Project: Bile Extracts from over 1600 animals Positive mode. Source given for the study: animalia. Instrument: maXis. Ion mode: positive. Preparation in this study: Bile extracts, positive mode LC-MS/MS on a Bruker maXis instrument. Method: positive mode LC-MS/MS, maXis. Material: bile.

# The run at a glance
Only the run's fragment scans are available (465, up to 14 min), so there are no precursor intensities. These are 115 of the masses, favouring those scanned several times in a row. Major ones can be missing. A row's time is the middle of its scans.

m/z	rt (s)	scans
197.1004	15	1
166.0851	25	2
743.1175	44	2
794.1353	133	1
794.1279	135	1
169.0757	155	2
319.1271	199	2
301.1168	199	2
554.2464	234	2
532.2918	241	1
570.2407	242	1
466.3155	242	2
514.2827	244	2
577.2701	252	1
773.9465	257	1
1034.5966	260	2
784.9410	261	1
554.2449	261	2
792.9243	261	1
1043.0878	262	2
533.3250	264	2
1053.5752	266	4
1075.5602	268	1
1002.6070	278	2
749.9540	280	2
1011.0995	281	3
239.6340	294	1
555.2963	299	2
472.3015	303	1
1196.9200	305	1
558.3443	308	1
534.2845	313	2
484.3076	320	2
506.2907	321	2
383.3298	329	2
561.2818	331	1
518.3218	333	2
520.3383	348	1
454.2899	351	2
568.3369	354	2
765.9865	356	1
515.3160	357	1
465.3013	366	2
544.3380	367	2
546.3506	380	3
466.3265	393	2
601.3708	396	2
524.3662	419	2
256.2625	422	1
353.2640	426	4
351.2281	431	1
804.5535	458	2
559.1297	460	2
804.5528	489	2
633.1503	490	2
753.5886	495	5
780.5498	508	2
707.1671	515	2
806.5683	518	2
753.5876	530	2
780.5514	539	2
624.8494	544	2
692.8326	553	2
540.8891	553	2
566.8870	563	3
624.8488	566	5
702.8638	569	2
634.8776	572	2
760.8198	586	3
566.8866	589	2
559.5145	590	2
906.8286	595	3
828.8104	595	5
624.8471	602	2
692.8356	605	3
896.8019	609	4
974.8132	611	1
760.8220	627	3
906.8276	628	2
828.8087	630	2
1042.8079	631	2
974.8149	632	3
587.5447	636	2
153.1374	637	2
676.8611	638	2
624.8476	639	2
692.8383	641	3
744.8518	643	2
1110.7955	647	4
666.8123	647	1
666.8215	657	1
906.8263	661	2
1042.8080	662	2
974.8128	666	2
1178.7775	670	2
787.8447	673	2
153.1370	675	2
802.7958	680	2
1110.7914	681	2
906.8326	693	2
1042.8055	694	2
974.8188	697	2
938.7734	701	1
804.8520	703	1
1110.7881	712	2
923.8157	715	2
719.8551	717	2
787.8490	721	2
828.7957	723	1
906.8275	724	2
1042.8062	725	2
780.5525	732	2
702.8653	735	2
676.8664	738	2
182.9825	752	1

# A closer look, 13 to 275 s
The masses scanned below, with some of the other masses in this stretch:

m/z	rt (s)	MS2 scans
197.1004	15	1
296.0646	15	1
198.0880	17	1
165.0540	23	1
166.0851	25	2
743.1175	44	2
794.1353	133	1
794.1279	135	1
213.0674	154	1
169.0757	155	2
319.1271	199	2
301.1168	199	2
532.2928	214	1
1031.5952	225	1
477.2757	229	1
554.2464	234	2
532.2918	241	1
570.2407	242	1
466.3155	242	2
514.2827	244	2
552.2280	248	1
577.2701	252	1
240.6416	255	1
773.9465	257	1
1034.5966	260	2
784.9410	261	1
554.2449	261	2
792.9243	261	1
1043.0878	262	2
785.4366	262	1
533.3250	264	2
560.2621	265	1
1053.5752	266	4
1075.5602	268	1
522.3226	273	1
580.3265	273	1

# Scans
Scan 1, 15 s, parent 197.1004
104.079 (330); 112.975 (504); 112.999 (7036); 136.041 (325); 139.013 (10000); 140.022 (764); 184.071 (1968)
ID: Tentative composition C6H14N4NaO2+. Another ion of the same compound would help confirm this. Much of the strong signal is not assigned to this ion.

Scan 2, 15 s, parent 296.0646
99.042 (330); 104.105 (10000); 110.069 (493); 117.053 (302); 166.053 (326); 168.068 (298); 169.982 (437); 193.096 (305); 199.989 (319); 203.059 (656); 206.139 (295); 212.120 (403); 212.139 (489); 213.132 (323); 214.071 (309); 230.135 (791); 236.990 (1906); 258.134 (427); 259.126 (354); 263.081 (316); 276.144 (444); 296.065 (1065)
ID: [M+K]+ of C8H20NO6P, probably Glycero-3-phosphocholine, C[N+](C)(C)CCOP(=O)([O-])OCC(O)CO. A better scan would help confirm this. Estimated probability 0.80.
Ranked candidates for C8H20NO6P [M+K]+:
  80% Glycero-3-phosphocholine, C[N+](C)(C)CCOP(=O)([O-])OCC(O)CO
  20% none of these
Annotated peaks:
  104.105: C5H14NO+ choline
  236.990: C5H11KO6P+ (piece *CCOP(=O)([O-])OCC(O)CO)
  296.065: precursor

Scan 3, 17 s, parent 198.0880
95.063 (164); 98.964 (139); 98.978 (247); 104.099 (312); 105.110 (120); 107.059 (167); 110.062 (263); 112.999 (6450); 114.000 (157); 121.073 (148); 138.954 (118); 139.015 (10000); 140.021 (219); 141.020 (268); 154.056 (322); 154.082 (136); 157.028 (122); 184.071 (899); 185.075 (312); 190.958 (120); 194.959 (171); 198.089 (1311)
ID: Losses from the precursor: C3H9N to 139.015. Formula candidates: C6H17NO4P+ 0.44. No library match.

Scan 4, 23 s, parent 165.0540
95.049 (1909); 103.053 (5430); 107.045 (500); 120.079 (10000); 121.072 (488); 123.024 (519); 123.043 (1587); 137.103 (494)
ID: Tentative composition C9H9O3+. Much of the strong signal is not assigned to this ion.

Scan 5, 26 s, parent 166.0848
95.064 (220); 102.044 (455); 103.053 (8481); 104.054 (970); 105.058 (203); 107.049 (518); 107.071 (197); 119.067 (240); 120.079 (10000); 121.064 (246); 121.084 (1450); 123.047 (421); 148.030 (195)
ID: [M+H]+ of C9H11NO2: Phenylalanine, NC(Cc1ccccc1)C(=O)O. Estimated probability 0.91. Likely class: Carboxylic acids and derivatives.
Ranked candidates for C9H11NO2 [M+H]+:
  91% Phenylalanine, NC(Cc1ccccc1)C(=O)O
  9% none of these
Annotated peaks:
  103.053: C8H7+ (loss of CH5NO2)
  107.049: C7H7O+ (loss of C2H5NO)
  120.079: C8H10N+ phenylalanine immonium

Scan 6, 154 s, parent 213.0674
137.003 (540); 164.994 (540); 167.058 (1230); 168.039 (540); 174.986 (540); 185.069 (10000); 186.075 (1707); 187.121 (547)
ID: Ion formula C12H9N2O2+; adduct and structure open. A better scan would help confirm this.

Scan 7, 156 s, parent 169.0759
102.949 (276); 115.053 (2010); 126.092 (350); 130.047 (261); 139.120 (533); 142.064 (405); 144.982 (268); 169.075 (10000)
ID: [M+H]+ of C11H8N2; a weak lead is Norharman, c1ccc2c(c1)[nH]c1cnccc12 or something close to it. Estimated probability 0.56.
Ranked candidates for C11H8N2 [M+H]+:
  20% Norharman, c1ccc2c(c1)[nH]c1cnccc12
  12% Carboline, c1ccc2c(c1)[nH]c1ncccc12
  68% none of these
Annotated peaks:
  115.053: C9H7+ (loss of C2H2N2)
  142.064: C10H8N+ (loss of HCN)
  169.075: precursor

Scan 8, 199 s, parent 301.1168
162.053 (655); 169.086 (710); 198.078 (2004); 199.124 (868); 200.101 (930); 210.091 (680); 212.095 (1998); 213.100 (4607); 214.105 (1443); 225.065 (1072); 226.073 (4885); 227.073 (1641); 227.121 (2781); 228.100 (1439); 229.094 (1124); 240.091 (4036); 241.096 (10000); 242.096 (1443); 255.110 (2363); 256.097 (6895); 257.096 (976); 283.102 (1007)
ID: Likely formula C16H16N2O4 ([M+H]+, ion C16H17N2O4+). Estimated probability 0.71.
Ranked candidates for C16H16N2O4 [M+H]+:
  14% C=CC1=C(C)C(=CC2=NC(=O)C(CCC(=O)O)=C2C)NC1=O
  4% CCc1cc(=O)n(C)c2c1C(=O)C1=C(NC(O)C=C1C)C2=O
  82% none of these
Annotated peaks:
  169.086: C9H13O3+ (loss of C7H4N2O)
  199.124: C13H15N2+ (loss of C3H2O4)
  210.091: C14H12NO+ (loss of C2H5NO3)
  225.065: C13H9N2O2+ (loss of C3H8O2)
  228.100: C14H14NO2+ (loss of C2H3NO2)
  241.096: C14H13N2O2+ (loss of C2H4O2)
  255.110: C15H15N2O2+ (loss of CH2O2)
  256.097: C15H14NO3+ (loss of CH3NO)

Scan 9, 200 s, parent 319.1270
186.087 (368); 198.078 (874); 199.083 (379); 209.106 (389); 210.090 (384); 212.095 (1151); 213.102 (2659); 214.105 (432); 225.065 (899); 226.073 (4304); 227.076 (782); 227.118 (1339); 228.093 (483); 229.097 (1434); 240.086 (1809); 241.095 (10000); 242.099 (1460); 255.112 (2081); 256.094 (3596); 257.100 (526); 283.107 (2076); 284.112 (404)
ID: Likely formula C16H18N2O5 ([M+H]+, ion C16H19N2O5+). Estimated probability 0.94.
Ranked candidates for C16H18N2O5 [M+H]+:
  10% C=CC1=C(C)C(O)(C=C2NC(=O)C(CCC(=O)O)=C2C)NC1=O
  8% C=CC1=C(C)C(=O)NC1(O)C=C1NC(=O)C(CCC(=O)O)=C1C
  5% C=CC1=C(C)C(=O)NC1=CC1(O)NC(=O)C(CCC(=O)O)=C1C
  77% none of these
Annotated peaks:
  213.102: C13H13N2O+ (loss of C3H6O4)
  225.065: C13H9N2O2+
  227.118: C14H15N2O+ (loss of C2H4O4)
  229.097: C13H13N2O2+ (loss of C3H6O3)
  240.086: C11H14NO5+ (loss of C5H5N)
  255.112: C15H15N2O2+ (loss of CH2O2 + H2O)
  256.094: C15H14NO3+ (loss of CH5NO2)
  283.107: C16H15N2O3+ (loss of 2 H2O)

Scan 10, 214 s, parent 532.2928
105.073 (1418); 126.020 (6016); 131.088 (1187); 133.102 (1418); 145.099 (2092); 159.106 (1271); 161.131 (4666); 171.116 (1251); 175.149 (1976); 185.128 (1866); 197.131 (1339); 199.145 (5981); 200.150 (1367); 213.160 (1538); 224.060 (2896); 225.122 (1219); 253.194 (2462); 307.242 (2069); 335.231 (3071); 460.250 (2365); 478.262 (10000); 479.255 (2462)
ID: Tentative composition C26H46NO8S+. Estimated probability 0.77. Likely class: Steroids and steroid derivatives.
Ranked candidates for C26H45NO8S [M+H]+:
  20% CC(CCC(=O)NCCS(=O)(=O)O)C1CCC2(O)C3C(O)CC4CC(O)CC(O)C4(C)C3CCC12C
  7% CCC12CCC(O)CC1C(O)C(O)C1C3CCC(C(C)CCC(=O)NCCS(=O)(=O)O)C3C(O)CC12
  7% CC(CC(O)C(=O)NCCS(=O)(=O)O)C1CC(O)C2C3C(O)CC4CC(O)CCC4(C)C3CCC12C
  66% none of these
Annotated peaks:
  105.073: C5H13S+
  126.020: C5H4NO3+
  131.088: C7H15S+
  133.102: C10H13+
  145.099: C11H13+
  161.131: C12H17+
  171.116: C13H15+
  175.149: C13H19+
  197.131: C15H17+
  224.060: C7H14NO5S+
  253.194: C19H25+
  307.242: C23H31+
  460.250: C26H38NO4S+
  478.262: C26H40NO5S+ (loss of 3 H2O)

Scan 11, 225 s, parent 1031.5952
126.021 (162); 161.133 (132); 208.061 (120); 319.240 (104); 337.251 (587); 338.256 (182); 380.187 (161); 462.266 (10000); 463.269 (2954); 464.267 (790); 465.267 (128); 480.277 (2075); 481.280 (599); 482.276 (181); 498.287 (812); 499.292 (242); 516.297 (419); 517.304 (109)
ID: Ion formula C52H91N2O14S2+; adduct and structure open. Estimated probability 1.00. Likely class: Steroids and steroid derivatives.

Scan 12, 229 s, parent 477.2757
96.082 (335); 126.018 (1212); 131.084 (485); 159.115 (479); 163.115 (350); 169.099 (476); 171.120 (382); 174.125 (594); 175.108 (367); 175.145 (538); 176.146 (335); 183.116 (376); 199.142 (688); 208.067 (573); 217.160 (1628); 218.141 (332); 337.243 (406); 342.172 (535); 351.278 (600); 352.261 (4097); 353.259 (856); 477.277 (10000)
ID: Formula candidates: C26H41N2O4S+ 0.14. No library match.

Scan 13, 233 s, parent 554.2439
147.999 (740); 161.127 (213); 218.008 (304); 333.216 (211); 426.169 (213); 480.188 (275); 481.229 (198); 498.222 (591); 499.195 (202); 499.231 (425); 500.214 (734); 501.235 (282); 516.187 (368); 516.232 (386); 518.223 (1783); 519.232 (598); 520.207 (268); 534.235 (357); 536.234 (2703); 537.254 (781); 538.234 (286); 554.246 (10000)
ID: Tentative composition C30H34F2N3O5+. Estimated probability 0.52.
Annotated peaks:
  161.127: C7H17N2O2+
  481.229: C28H31F2N2O3+ (loss of C2H3NO2)
  499.231: C29H33F2O5+ (loss of CHN3)
  500.214: C30H28F2N3O2+ (loss of 3 H2O)
  501.235: C30H33N2O5+ (loss of HF2N)
  518.223: C30H30F2N3O3+ (loss of 2 H2O)
  520.207: C29H28F2N3O4+
  534.235: C30H33FN3O5+ (loss of HF)
  536.234: C30H32F2N3O4+ (loss of H2O)
  554.246: precursor

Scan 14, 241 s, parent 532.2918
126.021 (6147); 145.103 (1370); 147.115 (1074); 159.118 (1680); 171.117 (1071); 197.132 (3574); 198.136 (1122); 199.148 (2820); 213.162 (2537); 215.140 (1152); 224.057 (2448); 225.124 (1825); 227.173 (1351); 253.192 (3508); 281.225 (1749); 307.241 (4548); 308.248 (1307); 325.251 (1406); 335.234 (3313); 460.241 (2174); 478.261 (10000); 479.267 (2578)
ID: Likely formula C26H45NO8S ([M+H]+, ion C26H46NO8S+). Estimated probability 0.90. Likely class: Steroids and steroid derivatives.
Ranked candidates for C26H45NO8S [M+H]+:
  45% CC(CC(O)C(=O)NCCS(=O)(=O)O)C1CCC2C3C(O)CC4CC(O)CCC4(C)C3CC(O)C12C
  7% CC(CC(O)C(=O)NCCS(=O)(=O)O)C1CC(O)C2C3C(O)CC4CC(O)CCC4(C)C3CCC12C
  48% none of these
Annotated peaks:
  126.021: C2H8NO3S+
  145.103: C8H17S+
  159.118: C12H15+
  171.117: C13H15+
  197.132: C15H17+
  199.148: C15H19+
  213.162: C16H21+
  224.057: C7H14NO5S+
  281.225: C21H29+
  307.241: C23H31+
  325.251: C23H33O+
  335.234: C24H31O+
  478.261: C26H40NO5S+ (loss of 3 H2O)

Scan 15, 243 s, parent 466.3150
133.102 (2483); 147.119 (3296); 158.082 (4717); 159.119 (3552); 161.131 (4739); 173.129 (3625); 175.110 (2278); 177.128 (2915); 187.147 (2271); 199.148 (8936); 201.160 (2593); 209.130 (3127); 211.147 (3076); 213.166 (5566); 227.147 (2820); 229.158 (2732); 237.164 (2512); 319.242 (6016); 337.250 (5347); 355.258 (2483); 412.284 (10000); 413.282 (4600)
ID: Ion formula C26H44NO6+; adduct and structure open. Estimated probability 0.99. Likely class: Steroids and steroid derivatives.
Annotated peaks:
  133.102: C10H13+
  158.082: C7H12NO3+
  161.131: C12H17+
  175.110: C12H15O+
  177.128: C12H17O+
  187.147: C14H19+
  199.148: C15H19+
  209.130: C16H17+
  211.147: C16H19+
  229.158: C16H21O+
  237.164: C18H21+
  319.242: C24H31+
  337.250: C24H33O+
  412.284: C26H38NO3+ (loss of 3 H2O)

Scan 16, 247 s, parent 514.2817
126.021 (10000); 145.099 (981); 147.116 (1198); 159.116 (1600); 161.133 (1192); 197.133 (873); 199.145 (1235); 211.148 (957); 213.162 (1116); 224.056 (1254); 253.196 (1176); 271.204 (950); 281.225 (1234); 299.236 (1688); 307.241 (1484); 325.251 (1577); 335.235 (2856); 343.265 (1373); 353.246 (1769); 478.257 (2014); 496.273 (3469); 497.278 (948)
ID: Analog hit: taurohyocholic acid | CC(CCC(=O)NCCS(=O)(=O)O)C1CCC2C3C(O)C(O)C4CC(O)CCC4(C)C3CCC12C | [M+H-H2O]+ | delta +15.9949 | +O. That gives C26H44NO7S+. Treat the relationship as a lead only.
Annotated peaks:
  126.021: C2H8NO3S+
  147.116: C11H15+
  159.116: C12H15+
  161.133: C12H17+
  197.133: C15H17+
  211.148: C16H19+
  213.162: C16H21+
  325.251: C23H33O+
  335.235: C24H31O+
  353.246: C24H33O2+
  478.257: C26H40NO5S+ (loss of 2 H2O)
  496.273: C26H42NO6S+ (loss of H2O)

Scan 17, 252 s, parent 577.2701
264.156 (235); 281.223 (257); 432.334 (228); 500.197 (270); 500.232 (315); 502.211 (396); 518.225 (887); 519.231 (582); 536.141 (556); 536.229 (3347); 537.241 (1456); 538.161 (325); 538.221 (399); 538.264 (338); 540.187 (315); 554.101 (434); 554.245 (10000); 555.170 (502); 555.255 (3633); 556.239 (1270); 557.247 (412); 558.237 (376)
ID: Tentative composition C29H46KO9+. Another ion of the same compound would help confirm this. Much of the strong signal is not assigned to this ion.

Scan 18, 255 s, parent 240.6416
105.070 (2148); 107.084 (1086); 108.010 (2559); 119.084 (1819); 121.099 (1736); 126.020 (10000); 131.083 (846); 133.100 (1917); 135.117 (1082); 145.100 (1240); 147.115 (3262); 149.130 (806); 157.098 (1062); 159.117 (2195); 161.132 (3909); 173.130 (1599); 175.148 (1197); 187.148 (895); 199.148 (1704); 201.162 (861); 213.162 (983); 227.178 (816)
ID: No confident formula. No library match.

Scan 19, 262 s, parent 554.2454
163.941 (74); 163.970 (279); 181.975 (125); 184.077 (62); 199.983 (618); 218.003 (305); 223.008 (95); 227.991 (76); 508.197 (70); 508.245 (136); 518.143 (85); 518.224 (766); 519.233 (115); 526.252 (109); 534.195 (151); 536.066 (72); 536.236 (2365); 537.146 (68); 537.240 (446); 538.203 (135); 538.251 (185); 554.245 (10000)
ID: Tentative composition C29H36N3O8+. A better scan would help confirm this. Estimated probability 0.74.
Annotated peaks:
  218.003: C5H4N3O7+
  508.245: C28H34N3O6+ (loss of CH2O2)
  518.224: C29H32N3O6+ (loss of 2 H2O)
  526.252: C28H36N3O7+ (loss of CO)
  536.236: C29H34N3O7+ (loss of H2O)
  554.245: precursor

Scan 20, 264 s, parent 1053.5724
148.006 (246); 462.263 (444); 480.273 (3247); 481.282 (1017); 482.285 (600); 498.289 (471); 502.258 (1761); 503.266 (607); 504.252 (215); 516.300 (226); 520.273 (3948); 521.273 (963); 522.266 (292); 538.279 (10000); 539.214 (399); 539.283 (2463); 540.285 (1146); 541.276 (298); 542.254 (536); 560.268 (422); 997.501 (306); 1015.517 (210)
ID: Ion formula C52H90N2NaO14S2+; adduct and structure open. Much of the strong signal is not assigned to this ion.

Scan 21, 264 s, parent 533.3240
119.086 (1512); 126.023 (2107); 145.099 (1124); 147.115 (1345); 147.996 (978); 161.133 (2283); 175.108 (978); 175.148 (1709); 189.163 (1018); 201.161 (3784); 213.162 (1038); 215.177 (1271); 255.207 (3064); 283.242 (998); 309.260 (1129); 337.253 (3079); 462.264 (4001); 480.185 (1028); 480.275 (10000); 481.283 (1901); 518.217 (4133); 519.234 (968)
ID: [M+NH4]+ of C26H45NO7S; best candidate, uncertain: CC(CC(O)C(=O)NCCS(=O)(=O)O)C1CCC2C3C(O)CC4CC(O)CCC4(C)C3CCC12C. Estimated probability 0.56. Likely class: Steroids and steroid derivatives.
Ranked candidates for C26H45NO7S [M+NH4]+:
  56% CC(CC(O)C(=O)NCCS(=O)(=O)O)C1CCC2C3C(O)CC4CC(O)CCC4(C)C3CCC12C
  3% CC(O)(CCC(=O)NCCS(=O)(=O)O)C1CCC2C3C(O)CC4CC(O)CCC4(C)C3CCC21C (in silico)
  41% none of these
Annotated peaks:
  119.086: C9H11+
  126.023: C2H8NO3S+
  161.133: C12H17+
  175.108: C7H15N2O3+
  175.148: C13H19+
  189.163: C14H21+
  201.161: C10H21N2O2+
  213.162: C16H21+
  255.207: C14H27N2O2+
  480.275: C26H42NO5S+ (loss of 2 H2O + NH3)

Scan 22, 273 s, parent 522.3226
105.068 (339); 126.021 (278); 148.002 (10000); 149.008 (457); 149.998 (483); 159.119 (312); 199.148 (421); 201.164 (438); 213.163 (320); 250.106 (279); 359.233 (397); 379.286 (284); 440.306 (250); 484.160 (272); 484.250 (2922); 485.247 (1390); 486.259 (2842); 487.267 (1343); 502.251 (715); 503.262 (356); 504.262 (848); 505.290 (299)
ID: Likely formula C29H51NO7S ([M+H-2H2O]+, ion C29H48NO5S+). Estimated probability 0.74. Likely class: Steroids and steroid derivatives. A better scan would help confirm this.
Annotated peaks:
  199.148: C15H19+
  201.164: C15H21+

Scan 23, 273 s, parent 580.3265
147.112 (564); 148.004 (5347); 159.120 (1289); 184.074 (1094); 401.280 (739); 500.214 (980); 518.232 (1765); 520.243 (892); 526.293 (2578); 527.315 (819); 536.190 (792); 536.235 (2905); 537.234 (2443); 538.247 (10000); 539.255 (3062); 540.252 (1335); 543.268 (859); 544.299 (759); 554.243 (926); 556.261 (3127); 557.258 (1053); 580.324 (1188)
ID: Tentative composition C29H51NNaO7S+. A better scan would help confirm this. Much of the strong signal is not assigned to this ion.

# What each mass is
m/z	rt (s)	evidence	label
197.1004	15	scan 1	tentatively C6H14N4NaO2+ (the spectrum may be mixed)
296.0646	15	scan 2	likely Glycero-3-phosphocholine, C8H20NO6P [M+K]+
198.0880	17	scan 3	unknown
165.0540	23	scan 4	tentatively C9H9O3+ (the spectrum may be mixed)
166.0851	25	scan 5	Phenylalanine, C9H11NO2 [M+H]+
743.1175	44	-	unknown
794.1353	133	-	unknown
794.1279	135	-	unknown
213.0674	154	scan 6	probably C12H9N2O2+
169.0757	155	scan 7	tentatively Norharman or an isomer, C11H8N2 [M+H]+
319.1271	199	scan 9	probably C16H18N2O5 [M+H]+
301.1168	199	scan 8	probably C16H16N2O4 [M+H]+
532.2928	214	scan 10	tentatively C26H46NO8S+
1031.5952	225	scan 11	C52H91N2O14S2+
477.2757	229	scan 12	unknown
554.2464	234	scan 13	tentatively C30H34F2N3O5+
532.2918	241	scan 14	probably C26H45NO8S [M+H]+
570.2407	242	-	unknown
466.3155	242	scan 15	C26H44NO6+
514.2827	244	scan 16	C26H44NO7S+
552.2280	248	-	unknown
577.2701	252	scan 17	tentatively C29H46KO9+ (the spectrum may be mixed)
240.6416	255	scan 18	unknown
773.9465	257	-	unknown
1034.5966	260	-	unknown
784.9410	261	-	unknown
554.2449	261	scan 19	tentatively C29H36N3O8+
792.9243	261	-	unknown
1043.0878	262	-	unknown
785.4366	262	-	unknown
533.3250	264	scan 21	tentatively CC(CC(O)C(=O)NCCS(=O)(=O)O)C1CCC2C3C(O)CC4CC(O)CCC4(C)C3CCC12C, C26H45NO7S [M+NH4]+
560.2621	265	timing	probably [M+2Na-H]+ of the molecule that gives 533.3250 (C26H45NO7S)
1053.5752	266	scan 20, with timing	probably [2M+Na]+ of the molecule that gives 533.3250 (C26H45NO7S)
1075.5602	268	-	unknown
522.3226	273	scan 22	probably C29H51NO7S [M+H-2H2O]+
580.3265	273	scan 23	tentatively C29H51NNaO7S+ (the spectrum may be mixed)

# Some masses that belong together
- At 264 s, 3 masses probably come from one molecule, tentatively CC(CC(O)C(=O)NCCS(=O)(=O)O)C1CCC2C3C(O)CC4CC(O)CCC4(C)C3CCC12C (C26H45NO7S): 533.3250 [M+NH4]+, 560.2621 [M+2Na-H]+ and 1053.5752 [2M+Na]+.